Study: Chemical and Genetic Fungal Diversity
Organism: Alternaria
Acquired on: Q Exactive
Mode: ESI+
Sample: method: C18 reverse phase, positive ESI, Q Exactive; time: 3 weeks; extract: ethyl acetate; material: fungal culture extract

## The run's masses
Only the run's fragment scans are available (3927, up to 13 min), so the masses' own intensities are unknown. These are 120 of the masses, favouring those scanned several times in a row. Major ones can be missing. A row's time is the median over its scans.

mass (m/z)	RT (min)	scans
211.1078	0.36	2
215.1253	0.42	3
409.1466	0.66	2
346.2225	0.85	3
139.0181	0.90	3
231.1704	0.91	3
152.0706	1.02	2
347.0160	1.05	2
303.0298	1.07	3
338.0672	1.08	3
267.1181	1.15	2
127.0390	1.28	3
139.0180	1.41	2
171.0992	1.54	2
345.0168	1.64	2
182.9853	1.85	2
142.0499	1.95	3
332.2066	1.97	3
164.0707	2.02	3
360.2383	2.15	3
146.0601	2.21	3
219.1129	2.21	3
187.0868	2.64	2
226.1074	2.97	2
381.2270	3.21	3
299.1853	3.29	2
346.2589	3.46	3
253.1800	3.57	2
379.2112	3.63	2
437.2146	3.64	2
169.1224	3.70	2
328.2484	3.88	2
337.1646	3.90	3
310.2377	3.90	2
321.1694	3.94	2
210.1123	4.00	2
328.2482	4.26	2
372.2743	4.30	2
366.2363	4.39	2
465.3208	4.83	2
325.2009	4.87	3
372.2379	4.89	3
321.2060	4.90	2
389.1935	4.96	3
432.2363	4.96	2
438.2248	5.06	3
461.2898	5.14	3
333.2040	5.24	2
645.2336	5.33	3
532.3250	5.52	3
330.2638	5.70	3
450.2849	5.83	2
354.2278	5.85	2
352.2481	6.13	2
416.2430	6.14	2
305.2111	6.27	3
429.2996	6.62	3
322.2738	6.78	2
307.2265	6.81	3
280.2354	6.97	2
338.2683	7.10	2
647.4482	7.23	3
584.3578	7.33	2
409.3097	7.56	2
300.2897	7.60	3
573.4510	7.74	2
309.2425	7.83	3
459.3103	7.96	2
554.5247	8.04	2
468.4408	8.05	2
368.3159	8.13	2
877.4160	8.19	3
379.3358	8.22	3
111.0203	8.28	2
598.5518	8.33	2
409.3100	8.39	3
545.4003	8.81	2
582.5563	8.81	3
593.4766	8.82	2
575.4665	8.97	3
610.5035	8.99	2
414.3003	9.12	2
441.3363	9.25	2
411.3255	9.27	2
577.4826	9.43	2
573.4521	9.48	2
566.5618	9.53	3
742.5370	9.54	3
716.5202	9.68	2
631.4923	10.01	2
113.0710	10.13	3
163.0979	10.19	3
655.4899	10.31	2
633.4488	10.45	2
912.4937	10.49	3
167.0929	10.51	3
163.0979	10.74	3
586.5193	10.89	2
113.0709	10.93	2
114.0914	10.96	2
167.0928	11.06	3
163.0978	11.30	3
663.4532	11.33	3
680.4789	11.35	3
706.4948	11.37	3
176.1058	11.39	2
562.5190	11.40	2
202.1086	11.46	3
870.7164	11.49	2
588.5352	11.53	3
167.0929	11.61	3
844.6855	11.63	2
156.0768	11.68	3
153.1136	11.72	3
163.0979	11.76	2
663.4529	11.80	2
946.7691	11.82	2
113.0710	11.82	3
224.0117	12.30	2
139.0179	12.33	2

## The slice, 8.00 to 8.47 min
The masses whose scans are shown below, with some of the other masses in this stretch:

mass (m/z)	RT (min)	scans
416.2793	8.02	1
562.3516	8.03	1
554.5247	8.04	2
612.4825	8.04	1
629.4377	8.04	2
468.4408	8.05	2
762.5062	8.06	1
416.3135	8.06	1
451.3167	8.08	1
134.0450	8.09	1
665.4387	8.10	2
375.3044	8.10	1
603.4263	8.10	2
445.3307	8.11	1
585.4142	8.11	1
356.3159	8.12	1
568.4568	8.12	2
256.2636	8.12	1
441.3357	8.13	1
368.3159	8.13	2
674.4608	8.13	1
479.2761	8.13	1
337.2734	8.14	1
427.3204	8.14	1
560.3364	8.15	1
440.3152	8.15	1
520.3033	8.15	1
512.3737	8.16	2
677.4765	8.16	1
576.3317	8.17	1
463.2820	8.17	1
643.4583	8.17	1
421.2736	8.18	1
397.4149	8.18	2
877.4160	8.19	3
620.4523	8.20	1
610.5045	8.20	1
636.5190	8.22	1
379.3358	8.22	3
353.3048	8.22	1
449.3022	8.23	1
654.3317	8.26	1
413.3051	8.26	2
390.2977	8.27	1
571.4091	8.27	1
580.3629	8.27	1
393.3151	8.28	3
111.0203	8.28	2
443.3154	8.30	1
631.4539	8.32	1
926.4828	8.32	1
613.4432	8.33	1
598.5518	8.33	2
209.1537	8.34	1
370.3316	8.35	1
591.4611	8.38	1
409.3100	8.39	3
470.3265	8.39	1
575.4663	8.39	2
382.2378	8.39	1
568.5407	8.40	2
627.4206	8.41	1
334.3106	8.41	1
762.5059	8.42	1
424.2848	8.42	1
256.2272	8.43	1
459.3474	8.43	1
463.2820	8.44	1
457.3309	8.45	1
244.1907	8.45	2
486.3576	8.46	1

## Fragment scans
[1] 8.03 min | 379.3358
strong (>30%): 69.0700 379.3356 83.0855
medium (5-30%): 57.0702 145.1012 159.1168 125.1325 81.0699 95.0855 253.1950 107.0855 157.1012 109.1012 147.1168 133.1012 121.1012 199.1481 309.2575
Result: The ion is C28H43+. Class: Steroids and steroid derivatives.
Fragment ions:
379.3356: C28H43+ precursor
309.2575: C23H33+ loss of C5H10
253.1950: C19H25+
199.1481: C15H19+
159.1168: C12H15+
157.1012: C12H13+
145.1012: C11H13+
125.1325: C9H17+
109.1012: C8H13+
107.0855: C8H11+
95.0855: C7H11+
83.0855: C6H11+
81.0699: C6H9+
69.0700: C5H9+
57.0702: C4H9+

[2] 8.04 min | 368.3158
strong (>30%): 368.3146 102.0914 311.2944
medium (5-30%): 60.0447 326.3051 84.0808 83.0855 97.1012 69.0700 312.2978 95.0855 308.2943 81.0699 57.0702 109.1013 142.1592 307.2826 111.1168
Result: The ion is C22H42NO3+.
Fragment ions:
368.3146: C22H42NO3+ precursor
326.3051: C20H40NO2+ loss of C2H2O
311.2944: C20H39O2+ loss of C2H3NO
308.2943: C20H38NO+ loss of C2H4O2
142.1592: C9H20N+
111.1168: C8H15+
109.1013: C8H13+
102.0914: C5H12NO+
97.1012: C7H13+
95.0855: C7H11+
84.0808: C5H10N+
83.0855: C6H11+
81.0699: C6H9+
69.0700: C5H9+
60.0447: C2H6NO+
57.0702: C4H9+

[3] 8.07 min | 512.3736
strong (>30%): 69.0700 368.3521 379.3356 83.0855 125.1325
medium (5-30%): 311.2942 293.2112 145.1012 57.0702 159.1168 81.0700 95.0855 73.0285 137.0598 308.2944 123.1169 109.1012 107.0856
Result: Ion formula probably C32H50NO4+.
Fragment ions:
379.3356: C28H43+
311.2942: C20H39O2+
308.2944: C20H38NO+
293.2112: C18H29O3+
159.1168: C12H15+
145.1012: C11H13+
137.0598: C8H9O2+
125.1325: C9H17+
123.1169: C9H15+
109.1012: C8H13+
107.0856: C8H11+
95.0855: C7H11+
83.0855: C6H11+
81.0700: C6H9+
73.0285: C3H5O2+
69.0700: C5H9+
57.0702: C4H9+

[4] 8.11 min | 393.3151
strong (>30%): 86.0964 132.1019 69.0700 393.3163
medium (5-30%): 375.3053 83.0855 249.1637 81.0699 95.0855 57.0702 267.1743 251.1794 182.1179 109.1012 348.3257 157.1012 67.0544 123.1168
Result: Losses from the precursor: H2O to 375.3053. By mass alone: 157.1012 C12H13+, 132.1019 C6H14NO2+, 123.1168 C9H15+, 109.1012 C8H13+, 95.0855 C7H11+, 86.0964 C5H12N+, 83.0855 C6H11+, 81.0699 C6H9+, 69.0700 C5H9+, 67.0544 C5H7+, 57.0702 C4H9+. Formula: undetermined. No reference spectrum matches.

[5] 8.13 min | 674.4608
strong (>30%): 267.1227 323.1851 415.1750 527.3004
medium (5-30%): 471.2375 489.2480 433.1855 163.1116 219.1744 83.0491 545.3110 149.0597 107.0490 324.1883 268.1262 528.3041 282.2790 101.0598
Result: Likely CC(C)(C)c1cc(CCC(=O)OCC(CO)(CO)COC(=O)CCc2cc(C(C)(C)C)c(O)c(C(C)(C)C)c2)cc(C(C)(C)C)c1O (C39H60O8, [M+NH4]+). Class: Benzene and substituted derivatives.
Candidates for C39H60O8 [M+NH4]+, with the chance of each:
CC(C)(C)c1cc(CCC(=O)OCC(CO)(CO)COC(=O)CCc2cc(C(C)(C)C)c(O)c(C(C)(C)C)c2)cc(C(C)(C)C)c1O 0.76
other 0.24
Fragment ions:
545.3110: C31H45O8+
489.2480: C27H37O8+
433.1855: C23H29O8+
323.1851: C18H27O5+
282.2790: C18H36NO+
267.1227: C14H19O5+
219.1744: C15H23O+
163.1116: C11H15O+
149.0597: C9H9O2+
107.0490: C7H7O+ hydroxybenzyl
101.0598: C5H9O2+
83.0491: C5H7O+

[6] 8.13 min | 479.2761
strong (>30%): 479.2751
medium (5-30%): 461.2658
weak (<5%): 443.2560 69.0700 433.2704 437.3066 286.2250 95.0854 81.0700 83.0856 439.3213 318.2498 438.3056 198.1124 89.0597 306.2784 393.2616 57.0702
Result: Ion C28H40NaO5+, likely [M+Na]+ of C28H40O5; structure open. This ion alone may not settle the call.
Fragment ions:
479.2751: C28H40NaO5+ precursor
461.2658: C28H38NaO4+ loss of H2O
433.2704: C27H38NaO3+ loss of CH2O2
95.0854: C7H11+
83.0856: C6H11+
81.0700: C6H9+
69.0700: C5H9+
57.0702: C4H9+

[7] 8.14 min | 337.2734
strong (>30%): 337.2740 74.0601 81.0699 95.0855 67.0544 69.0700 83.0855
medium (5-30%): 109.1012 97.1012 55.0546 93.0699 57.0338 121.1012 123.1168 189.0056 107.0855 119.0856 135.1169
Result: The ion is C21H37O3+.
Fragment ions:
337.2740: C21H37O3+ precursor
123.1168: C9H15+
119.0856: C9H11+
109.1012: C8H13+
107.0855: C8H11+
97.1012: C7H13+
95.0855: C7H11+
93.0699: C7H9+
83.0855: C6H11+
81.0699: C6H9+
69.0700: C5H9+
67.0544: C5H7+
57.0338: C3H5O+
55.0546: C4H7+

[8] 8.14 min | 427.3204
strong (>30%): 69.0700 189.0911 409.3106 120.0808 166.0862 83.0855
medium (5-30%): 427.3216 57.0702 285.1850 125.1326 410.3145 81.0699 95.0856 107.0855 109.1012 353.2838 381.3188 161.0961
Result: The ion is best explained as C28H43O3+.
Fragment ions:
427.3216: C28H43O3+ precursor
409.3106: C28H41O2+ loss of H2O
353.2838: C25H37O+ loss of C3H6O2
285.1850: C19H25O2+
189.0911: C12H13O2+
161.0961: C11H13O+
125.1326: C9H17+
109.1012: C8H13+
107.0855: C8H11+
95.0856: C7H11+
83.0855: C6H11+
81.0699: C6H9+
69.0700: C5H9+
57.0702: C4H9+

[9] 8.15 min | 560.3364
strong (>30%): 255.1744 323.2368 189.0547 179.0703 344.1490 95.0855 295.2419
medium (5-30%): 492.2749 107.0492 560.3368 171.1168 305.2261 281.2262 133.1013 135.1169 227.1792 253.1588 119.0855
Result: Ion formula probably C35H46NO5+. This scan alone may not settle the call.
Fragment ions:
560.3368: C35H46NO5+ precursor
492.2749: C30H38NO5+ loss of C5H8
344.1490: C19H22NO5+
323.2368: C23H31O+
305.2261: C23H29+
295.2419: C22H31+
281.2262: C21H29+
255.1744: C18H23O+
253.1588: C18H21O+
227.1792: C17H23+
189.0547: C11H9O3+
179.0703: C10H11O3+
171.1168: C13H15+
119.0855: C9H11+
107.0492: C7H7O+
95.0855: C7H11+

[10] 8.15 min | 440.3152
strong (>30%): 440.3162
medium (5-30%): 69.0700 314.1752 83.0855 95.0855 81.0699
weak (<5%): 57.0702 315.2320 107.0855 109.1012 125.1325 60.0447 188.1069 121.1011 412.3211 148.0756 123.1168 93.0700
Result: The ion is C28H42NO3+.
Fragment ions:
440.3162: C28H42NO3+ precursor
412.3211: C27H42NO2+ loss of CO
315.2320: C21H31O2+
314.1752: C19H24NO3+
188.1069: C12H14NO+
148.0756: C9H10NO+
125.1325: C9H17+
123.1168: C9H15+
109.1012: C8H13+
107.0855: C8H11+
95.0855: C7H11+
93.0700: C7H9+
83.0855: C6H11+
81.0699: C6H9+
69.0700: C5H9+
60.0447: C2H6NO+
57.0702: C4H9+

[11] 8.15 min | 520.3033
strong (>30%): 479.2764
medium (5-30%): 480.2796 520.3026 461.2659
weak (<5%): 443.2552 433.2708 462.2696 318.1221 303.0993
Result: Candidate ion formulas, none certain: C25H47NO8P+ 0.43. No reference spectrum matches.

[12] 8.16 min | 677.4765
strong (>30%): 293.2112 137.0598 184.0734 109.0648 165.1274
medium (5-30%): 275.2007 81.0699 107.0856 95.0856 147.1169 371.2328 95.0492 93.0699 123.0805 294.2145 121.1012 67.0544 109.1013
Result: Candidate ion formulas, none certain: C43H65O6+ 0.75; C35H69N2O8S+ 0.23. If right, neutral C43H64O6, [M+H]+. Under C43H65O6+: assigned ions: 293.2112 C18H29O3+, 275.2007 C18H27O2+, 165.1274 C11H17O+, 137.0598 C8H9O2+, 123.0805 C8H11O+, 109.1013 C8H13+, 109.0648 C7H9O+, 107.0856 C8H11+, 95.0856 C7H11+, 95.0492 C6H7O+, 93.0699 C7H9+, 81.0699 C6H9+, 67.0544 C5H7+. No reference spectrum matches.

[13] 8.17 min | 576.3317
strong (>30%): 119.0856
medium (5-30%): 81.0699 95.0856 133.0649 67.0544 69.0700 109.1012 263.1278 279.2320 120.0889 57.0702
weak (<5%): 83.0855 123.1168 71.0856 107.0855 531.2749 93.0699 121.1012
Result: Candidate ion formulas, none certain: C35H46NO6+ 0.74. Under C35H46NO6+: fragments: 279.2320 C18H31O2+, 263.1278 C15H19O4+, 133.0649 C9H9O+, 123.1168 C9H15+, 119.0856 C9H11+, 109.1012 C8H13+, 107.0855 C8H11+, 95.0856 C7H11+, 83.0855 C6H11+, 81.0699 C6H9+, 71.0856 C5H11+, 69.0700 C5H9+, 67.0544 C5H7+, 57.0702 C4H9+. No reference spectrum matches.

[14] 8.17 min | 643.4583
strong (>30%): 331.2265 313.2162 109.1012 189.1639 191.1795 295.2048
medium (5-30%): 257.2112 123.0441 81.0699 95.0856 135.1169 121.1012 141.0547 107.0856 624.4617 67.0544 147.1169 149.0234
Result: The ion is C39H63O7+. This scan alone may not settle the call.
Fragment ions:
331.2265: C21H31O3+
313.2162: C21H29O2+
295.2048: C21H27O+
257.2112: C15H29O3+
191.1795: C14H23+
189.1639: C14H21+
149.0234: C8H5O3+
141.0547: C7H9O3+
123.0441: C7H7O2+
109.1012: C8H13+
107.0856: C8H11+
95.0856: C7H11+
81.0699: C6H9+
67.0544: C5H7+

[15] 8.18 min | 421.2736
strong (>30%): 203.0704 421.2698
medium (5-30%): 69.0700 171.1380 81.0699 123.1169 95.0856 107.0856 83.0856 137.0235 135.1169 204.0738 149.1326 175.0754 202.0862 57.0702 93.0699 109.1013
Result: Ion formula probably C28H37O3+. This scan alone may not settle the call.
Fragment ions:
421.2698: C28H37O3+ precursor
203.0704: C12H11O3+
175.0754: C11H11O2+
171.1380: C10H19O2+
149.1326: C11H17+
137.0235: C7H5O3+
123.1169: C9H15+
109.1013: C8H13+
107.0856: C8H11+
95.0856: C7H11+
93.0699: C7H9+
83.0856: C6H11+
81.0699: C6H9+
69.0700: C5H9+
57.0702: C4H9+

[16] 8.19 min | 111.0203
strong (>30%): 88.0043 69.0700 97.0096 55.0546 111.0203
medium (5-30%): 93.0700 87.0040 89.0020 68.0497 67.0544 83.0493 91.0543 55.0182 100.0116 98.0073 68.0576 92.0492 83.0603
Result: By mass alone: 55.0182 C3H3O+. Formula: undetermined. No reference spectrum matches.

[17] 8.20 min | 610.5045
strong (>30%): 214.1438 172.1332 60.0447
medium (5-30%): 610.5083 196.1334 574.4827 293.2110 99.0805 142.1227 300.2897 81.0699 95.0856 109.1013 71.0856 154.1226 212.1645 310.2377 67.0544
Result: The ion is C36H68NO6+.
Fragment ions:
610.5083: C36H68NO6+ precursor
574.4827: C36H64NO4+ loss of 2 H2O
310.2377: C18H32NO3+
300.2897: C18H38NO2+
293.2110: C18H29O3+
214.1438: C11H20NO3+
212.1645: C12H22NO2+
196.1334: C11H18NO2+
172.1332: C9H18NO2+
154.1226: C9H16NO+
142.1227: C8H16NO+
109.1013: C8H13+
99.0805: C6H11O+
95.0856: C7H11+
81.0699: C6H9+
71.0856: C5H11+
67.0544: C5H7+
60.0447: C2H6NO+

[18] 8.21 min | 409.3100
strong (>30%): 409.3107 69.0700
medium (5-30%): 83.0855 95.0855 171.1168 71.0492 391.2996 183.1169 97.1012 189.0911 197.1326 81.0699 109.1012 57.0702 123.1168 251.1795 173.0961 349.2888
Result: The ion is C28H41O2+.
Fragment ions:
409.3107: C28H41O2+ precursor
391.2996: C28H39O+ loss of H2O
349.2888: C26H37+ loss of C2H4O2
251.1795: C19H23+
197.1326: C15H17+
189.0911: C12H13O2+
183.1169: C14H15+
173.0961: C12H13O+
171.1168: C13H15+
123.1168: C9H15+
109.1012: C8H13+
97.1012: C7H13+
95.0855: C7H11+
83.0855: C6H11+
81.0699: C6H9+
71.0492: C4H7O+
69.0700: C5H9+
57.0702: C4H9+

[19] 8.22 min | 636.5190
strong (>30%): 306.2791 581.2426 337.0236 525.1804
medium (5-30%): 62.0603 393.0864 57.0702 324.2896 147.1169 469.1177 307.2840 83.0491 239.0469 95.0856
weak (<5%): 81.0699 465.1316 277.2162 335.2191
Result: Ion formula probably C38H70NO6+.
Fragment ions:
324.2896: C20H38NO2+
306.2791: C20H36NO+
95.0856: C7H11+
83.0491: C5H7O+
81.0699: C6H9+
62.0603: C2H8NO+
57.0702: C4H9+

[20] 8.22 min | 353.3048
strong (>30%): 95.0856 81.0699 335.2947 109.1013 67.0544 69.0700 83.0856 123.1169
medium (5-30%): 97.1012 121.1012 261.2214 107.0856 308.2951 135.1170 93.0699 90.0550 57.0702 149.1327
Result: The ion is C22H41O3+.
Fragment ions:
335.2947: C22H39O2+ loss of H2O
149.1327: C11H17+
123.1169: C9H15+
109.1013: C8H13+
107.0856: C8H11+
97.1012: C7H13+
95.0856: C7H11+
93.0699: C7H9+
83.0856: C6H11+
81.0699: C6H9+
69.0700: C5H9+
67.0544: C5H7+
57.0702: C4H9+

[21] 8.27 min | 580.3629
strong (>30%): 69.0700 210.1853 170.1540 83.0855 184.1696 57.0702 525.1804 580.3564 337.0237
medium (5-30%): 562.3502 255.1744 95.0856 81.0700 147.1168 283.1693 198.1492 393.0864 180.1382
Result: Candidate ion formulas, none certain: C35H50NO6+ 0.84. Under C35H50NO6+: fragments: 283.1693 C19H23O2+, 255.1744 C18H23O+, 210.1853 C13H24NO+, 198.1492 C11H20NO2+, 184.1696 C11H22NO+, 180.1382 C11H18NO+, 170.1540 C10H20NO+, 95.0856 C7H11+, 83.0855 C6H11+, 81.0700 C6H9+, 69.0700 C5H9+, 57.0702 C4H9+. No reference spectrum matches.

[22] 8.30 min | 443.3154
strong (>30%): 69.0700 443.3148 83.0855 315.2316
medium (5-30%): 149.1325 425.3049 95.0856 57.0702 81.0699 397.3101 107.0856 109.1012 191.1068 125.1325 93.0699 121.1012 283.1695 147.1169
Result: Level 3: related to the [M+H]+ ion of Ergosterol peroxide, CC(C)C(C)C=CC(C)C1CCC2C1(C)CCC1C23C=CC2(CC(O)CCC12C)OO3, with +O -H2 (+13.9793 Da). (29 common, 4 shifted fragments) Ion C28H43O4+, neutral C28H42O4. Treat the relationship as a lead only.
Fragment ions:
443.3148: C28H43O4+ precursor
425.3049: C28H41O3+ loss of H2O
283.1695: C19H23O2+
191.1068: C12H15O2+
149.1325: C11H17+
109.1012: C8H13+
107.0856: C8H11+
95.0856: C7H11+
93.0699: C7H9+
83.0855: C6H11+
81.0699: C6H9+
69.0700: C5H9+
57.0702: C4H9+

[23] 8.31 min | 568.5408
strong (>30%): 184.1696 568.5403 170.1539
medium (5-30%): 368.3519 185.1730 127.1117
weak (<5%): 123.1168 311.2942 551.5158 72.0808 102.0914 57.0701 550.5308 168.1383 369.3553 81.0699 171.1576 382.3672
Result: Formula C34H69N3O3 ([M+H]+), rings plus double bonds: 2. No structure assigned.
Fragment ions:
568.5403: C34H70N3O3+ precursor
368.3519: C23H46NO2+
184.1696: C11H22NO+
170.1539: C10H20NO+
127.1117: C8H15O+

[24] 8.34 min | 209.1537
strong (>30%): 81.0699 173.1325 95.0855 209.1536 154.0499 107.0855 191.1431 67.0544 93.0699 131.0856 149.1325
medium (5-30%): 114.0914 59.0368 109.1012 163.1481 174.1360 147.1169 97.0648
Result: The ion is C13H21O2+.
Fragment ions:
209.1536: C13H21O2+ precursor
191.1431: C13H19O+ loss of H2O
173.1325: C13H17+ loss of 2 H2O
163.1481: C12H19+ loss of CH2O2
149.1325: C11H17+ loss of C2H4O2
131.0856: C10H11+
109.1012: C8H13+
107.0855: C8H11+
97.0648: C6H9O+
95.0855: C7H11+
93.0699: C7H9+
81.0699: C6H9+
67.0544: C5H7+

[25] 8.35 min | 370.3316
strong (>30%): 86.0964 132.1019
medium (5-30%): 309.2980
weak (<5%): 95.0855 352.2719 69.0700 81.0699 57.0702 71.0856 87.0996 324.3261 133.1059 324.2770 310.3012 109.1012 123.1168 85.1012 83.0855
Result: Ion C22H44NO3+, likely [M+H]+ of C22H43NO3; structure open. Class: Carboxylic acids and derivatives.
Fragment ions:
132.1019: C6H14NO2+
95.0855: C7H11+
86.0964: C5H12N+

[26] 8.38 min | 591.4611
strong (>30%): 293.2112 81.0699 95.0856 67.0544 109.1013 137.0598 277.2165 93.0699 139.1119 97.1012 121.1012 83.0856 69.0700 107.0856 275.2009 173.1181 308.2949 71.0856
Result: The ion is C36H63O6+.
Fragment ions:
293.2112: C18H29O3+
277.2165: C18H29O2+
275.2009: C18H27O2+
173.1181: C9H17O3+
139.1119: C9H15O+
137.0598: C8H9O2+
109.1013: C8H13+
107.0856: C8H11+
97.1012: C7H13+
95.0856: C7H11+
93.0699: C7H9+
83.0856: C6H11+
81.0699: C6H9+
71.0856: C5H11+
69.0700: C5H9+
67.0544: C5H7+

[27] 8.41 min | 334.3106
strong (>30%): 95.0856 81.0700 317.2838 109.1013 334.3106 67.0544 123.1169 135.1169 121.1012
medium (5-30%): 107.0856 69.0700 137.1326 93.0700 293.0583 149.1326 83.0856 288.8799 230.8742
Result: The ion is C22H40NO+. Class: Fatty Acyls.
Fragment ions:
334.3106: C22H40NO+ precursor
317.2838: C22H37O+ loss of NH3
149.1326: C11H17+
137.1326: C10H17+
123.1169: C9H15+
109.1013: C8H13+
107.0856: C8H11+
95.0856: C7H11+
93.0700: C7H9+
83.0856: C6H11+
81.0700: C6H9+
69.0700: C5H9+
67.0544: C5H7+

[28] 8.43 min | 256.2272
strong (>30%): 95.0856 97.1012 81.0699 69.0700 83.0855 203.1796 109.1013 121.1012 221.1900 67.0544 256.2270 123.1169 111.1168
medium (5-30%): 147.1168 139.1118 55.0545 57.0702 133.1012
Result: The ion is C15H30NO2+.
Fragment ions:
256.2270: C15H30NO2+ precursor
221.1900: C15H25O+ loss of H2O + NH3
203.1796: C15H23+ loss of 2 H2O + NH3
139.1118: C9H15O+
123.1169: C9H15+
111.1168: C8H15+
109.1013: C8H13+
97.1012: C7H13+
95.0856: C7H11+
83.0855: C6H11+
81.0699: C6H9+
69.0700: C5H9+
67.0544: C5H7+
57.0702: C4H9+
55.0545: C4H7+

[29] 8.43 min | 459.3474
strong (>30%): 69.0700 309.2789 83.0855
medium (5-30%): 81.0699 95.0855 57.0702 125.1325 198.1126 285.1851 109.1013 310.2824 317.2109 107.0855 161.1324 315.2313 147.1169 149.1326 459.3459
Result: The ion is C29H47O4+.
Fragment ions:
459.3459: C29H47O4+ precursor
317.2109: C20H29O3+
315.2313: C21H31O2+
309.2789: C20H37O2+
285.1851: C19H25O2+
161.1324: C12H17+
149.1326: C11H17+
125.1325: C9H17+
109.1013: C8H13+
107.0855: C8H11+
95.0855: C7H11+
83.0855: C6H11+
81.0699: C6H9+
69.0700: C5H9+
57.0702: C4H9+

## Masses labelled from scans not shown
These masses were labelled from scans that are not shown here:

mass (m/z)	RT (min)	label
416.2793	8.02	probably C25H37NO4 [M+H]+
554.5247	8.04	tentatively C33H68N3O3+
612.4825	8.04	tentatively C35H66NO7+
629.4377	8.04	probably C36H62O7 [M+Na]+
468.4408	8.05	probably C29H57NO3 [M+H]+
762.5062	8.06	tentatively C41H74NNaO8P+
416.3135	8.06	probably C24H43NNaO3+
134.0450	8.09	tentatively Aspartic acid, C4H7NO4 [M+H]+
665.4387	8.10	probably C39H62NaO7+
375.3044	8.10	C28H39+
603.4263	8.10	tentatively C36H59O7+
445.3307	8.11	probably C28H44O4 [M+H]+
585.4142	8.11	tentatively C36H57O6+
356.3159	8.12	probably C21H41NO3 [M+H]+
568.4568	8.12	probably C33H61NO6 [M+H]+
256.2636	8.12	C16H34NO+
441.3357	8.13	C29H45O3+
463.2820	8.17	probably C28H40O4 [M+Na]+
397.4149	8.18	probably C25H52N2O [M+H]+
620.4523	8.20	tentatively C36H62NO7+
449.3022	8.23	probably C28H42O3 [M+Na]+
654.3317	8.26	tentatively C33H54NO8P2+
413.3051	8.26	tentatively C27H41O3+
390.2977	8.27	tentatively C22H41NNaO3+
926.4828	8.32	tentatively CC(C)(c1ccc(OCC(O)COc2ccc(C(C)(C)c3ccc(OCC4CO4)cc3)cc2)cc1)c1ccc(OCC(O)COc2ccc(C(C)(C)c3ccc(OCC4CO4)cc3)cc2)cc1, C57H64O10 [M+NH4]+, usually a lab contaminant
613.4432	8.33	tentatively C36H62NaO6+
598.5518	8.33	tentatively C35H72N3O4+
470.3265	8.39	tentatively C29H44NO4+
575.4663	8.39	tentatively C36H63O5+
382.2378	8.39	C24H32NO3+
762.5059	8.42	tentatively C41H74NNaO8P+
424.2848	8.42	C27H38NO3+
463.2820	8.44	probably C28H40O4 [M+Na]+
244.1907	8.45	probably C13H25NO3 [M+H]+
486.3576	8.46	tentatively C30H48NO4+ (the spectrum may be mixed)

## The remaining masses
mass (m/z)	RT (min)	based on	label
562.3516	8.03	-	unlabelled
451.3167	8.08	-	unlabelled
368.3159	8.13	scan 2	C22H42NO3+
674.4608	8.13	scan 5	likely CC(C)(C)c1cc(CCC(=O)OCC(CO)(CO)COC(=O)CCc2cc(C(C)(C)C)c(O)c(C(C)(C)C)c2)cc(C(C)(C)C)c1O, C39H60O8 [M+NH4]+, usually a lab contaminant
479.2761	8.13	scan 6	probably C28H40O5 [M+Na]+
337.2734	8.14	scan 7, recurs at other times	C21H37O3+ (perhaps background, or a peak's tail)
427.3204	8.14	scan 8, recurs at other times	C28H43O3+ (perhaps background, or a peak's tail)
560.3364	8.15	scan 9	tentatively C35H46NO5+
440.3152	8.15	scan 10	C28H42NO3+
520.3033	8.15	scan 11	unlabelled
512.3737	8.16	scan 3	tentatively C32H50NO4+
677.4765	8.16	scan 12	unlabelled
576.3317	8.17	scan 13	unlabelled
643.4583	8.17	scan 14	probably C39H63O7+
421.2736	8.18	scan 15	tentatively C28H37O3+
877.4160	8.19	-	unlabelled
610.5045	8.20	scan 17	C36H68NO6+
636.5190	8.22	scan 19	tentatively C38H70NO6+
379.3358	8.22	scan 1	C28H43+
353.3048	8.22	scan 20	C22H41O3+
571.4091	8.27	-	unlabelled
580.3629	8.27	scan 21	unlabelled
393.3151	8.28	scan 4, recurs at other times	unlabelled (perhaps background, or a peak's tail)
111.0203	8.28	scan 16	unlabelled
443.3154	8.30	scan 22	probably C28H42O4 [M+H]+
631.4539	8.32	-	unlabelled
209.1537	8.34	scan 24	C13H21O2+
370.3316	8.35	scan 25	probably C22H43NO3 [M+H]+
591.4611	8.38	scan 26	C36H63O6+
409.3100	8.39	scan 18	C28H41O2+
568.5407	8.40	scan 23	probably C34H69N3O3 [M+H]+
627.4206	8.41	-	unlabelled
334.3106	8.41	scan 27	C22H40NO+
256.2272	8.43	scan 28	C15H30NO2+
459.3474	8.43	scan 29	C29H47O4+
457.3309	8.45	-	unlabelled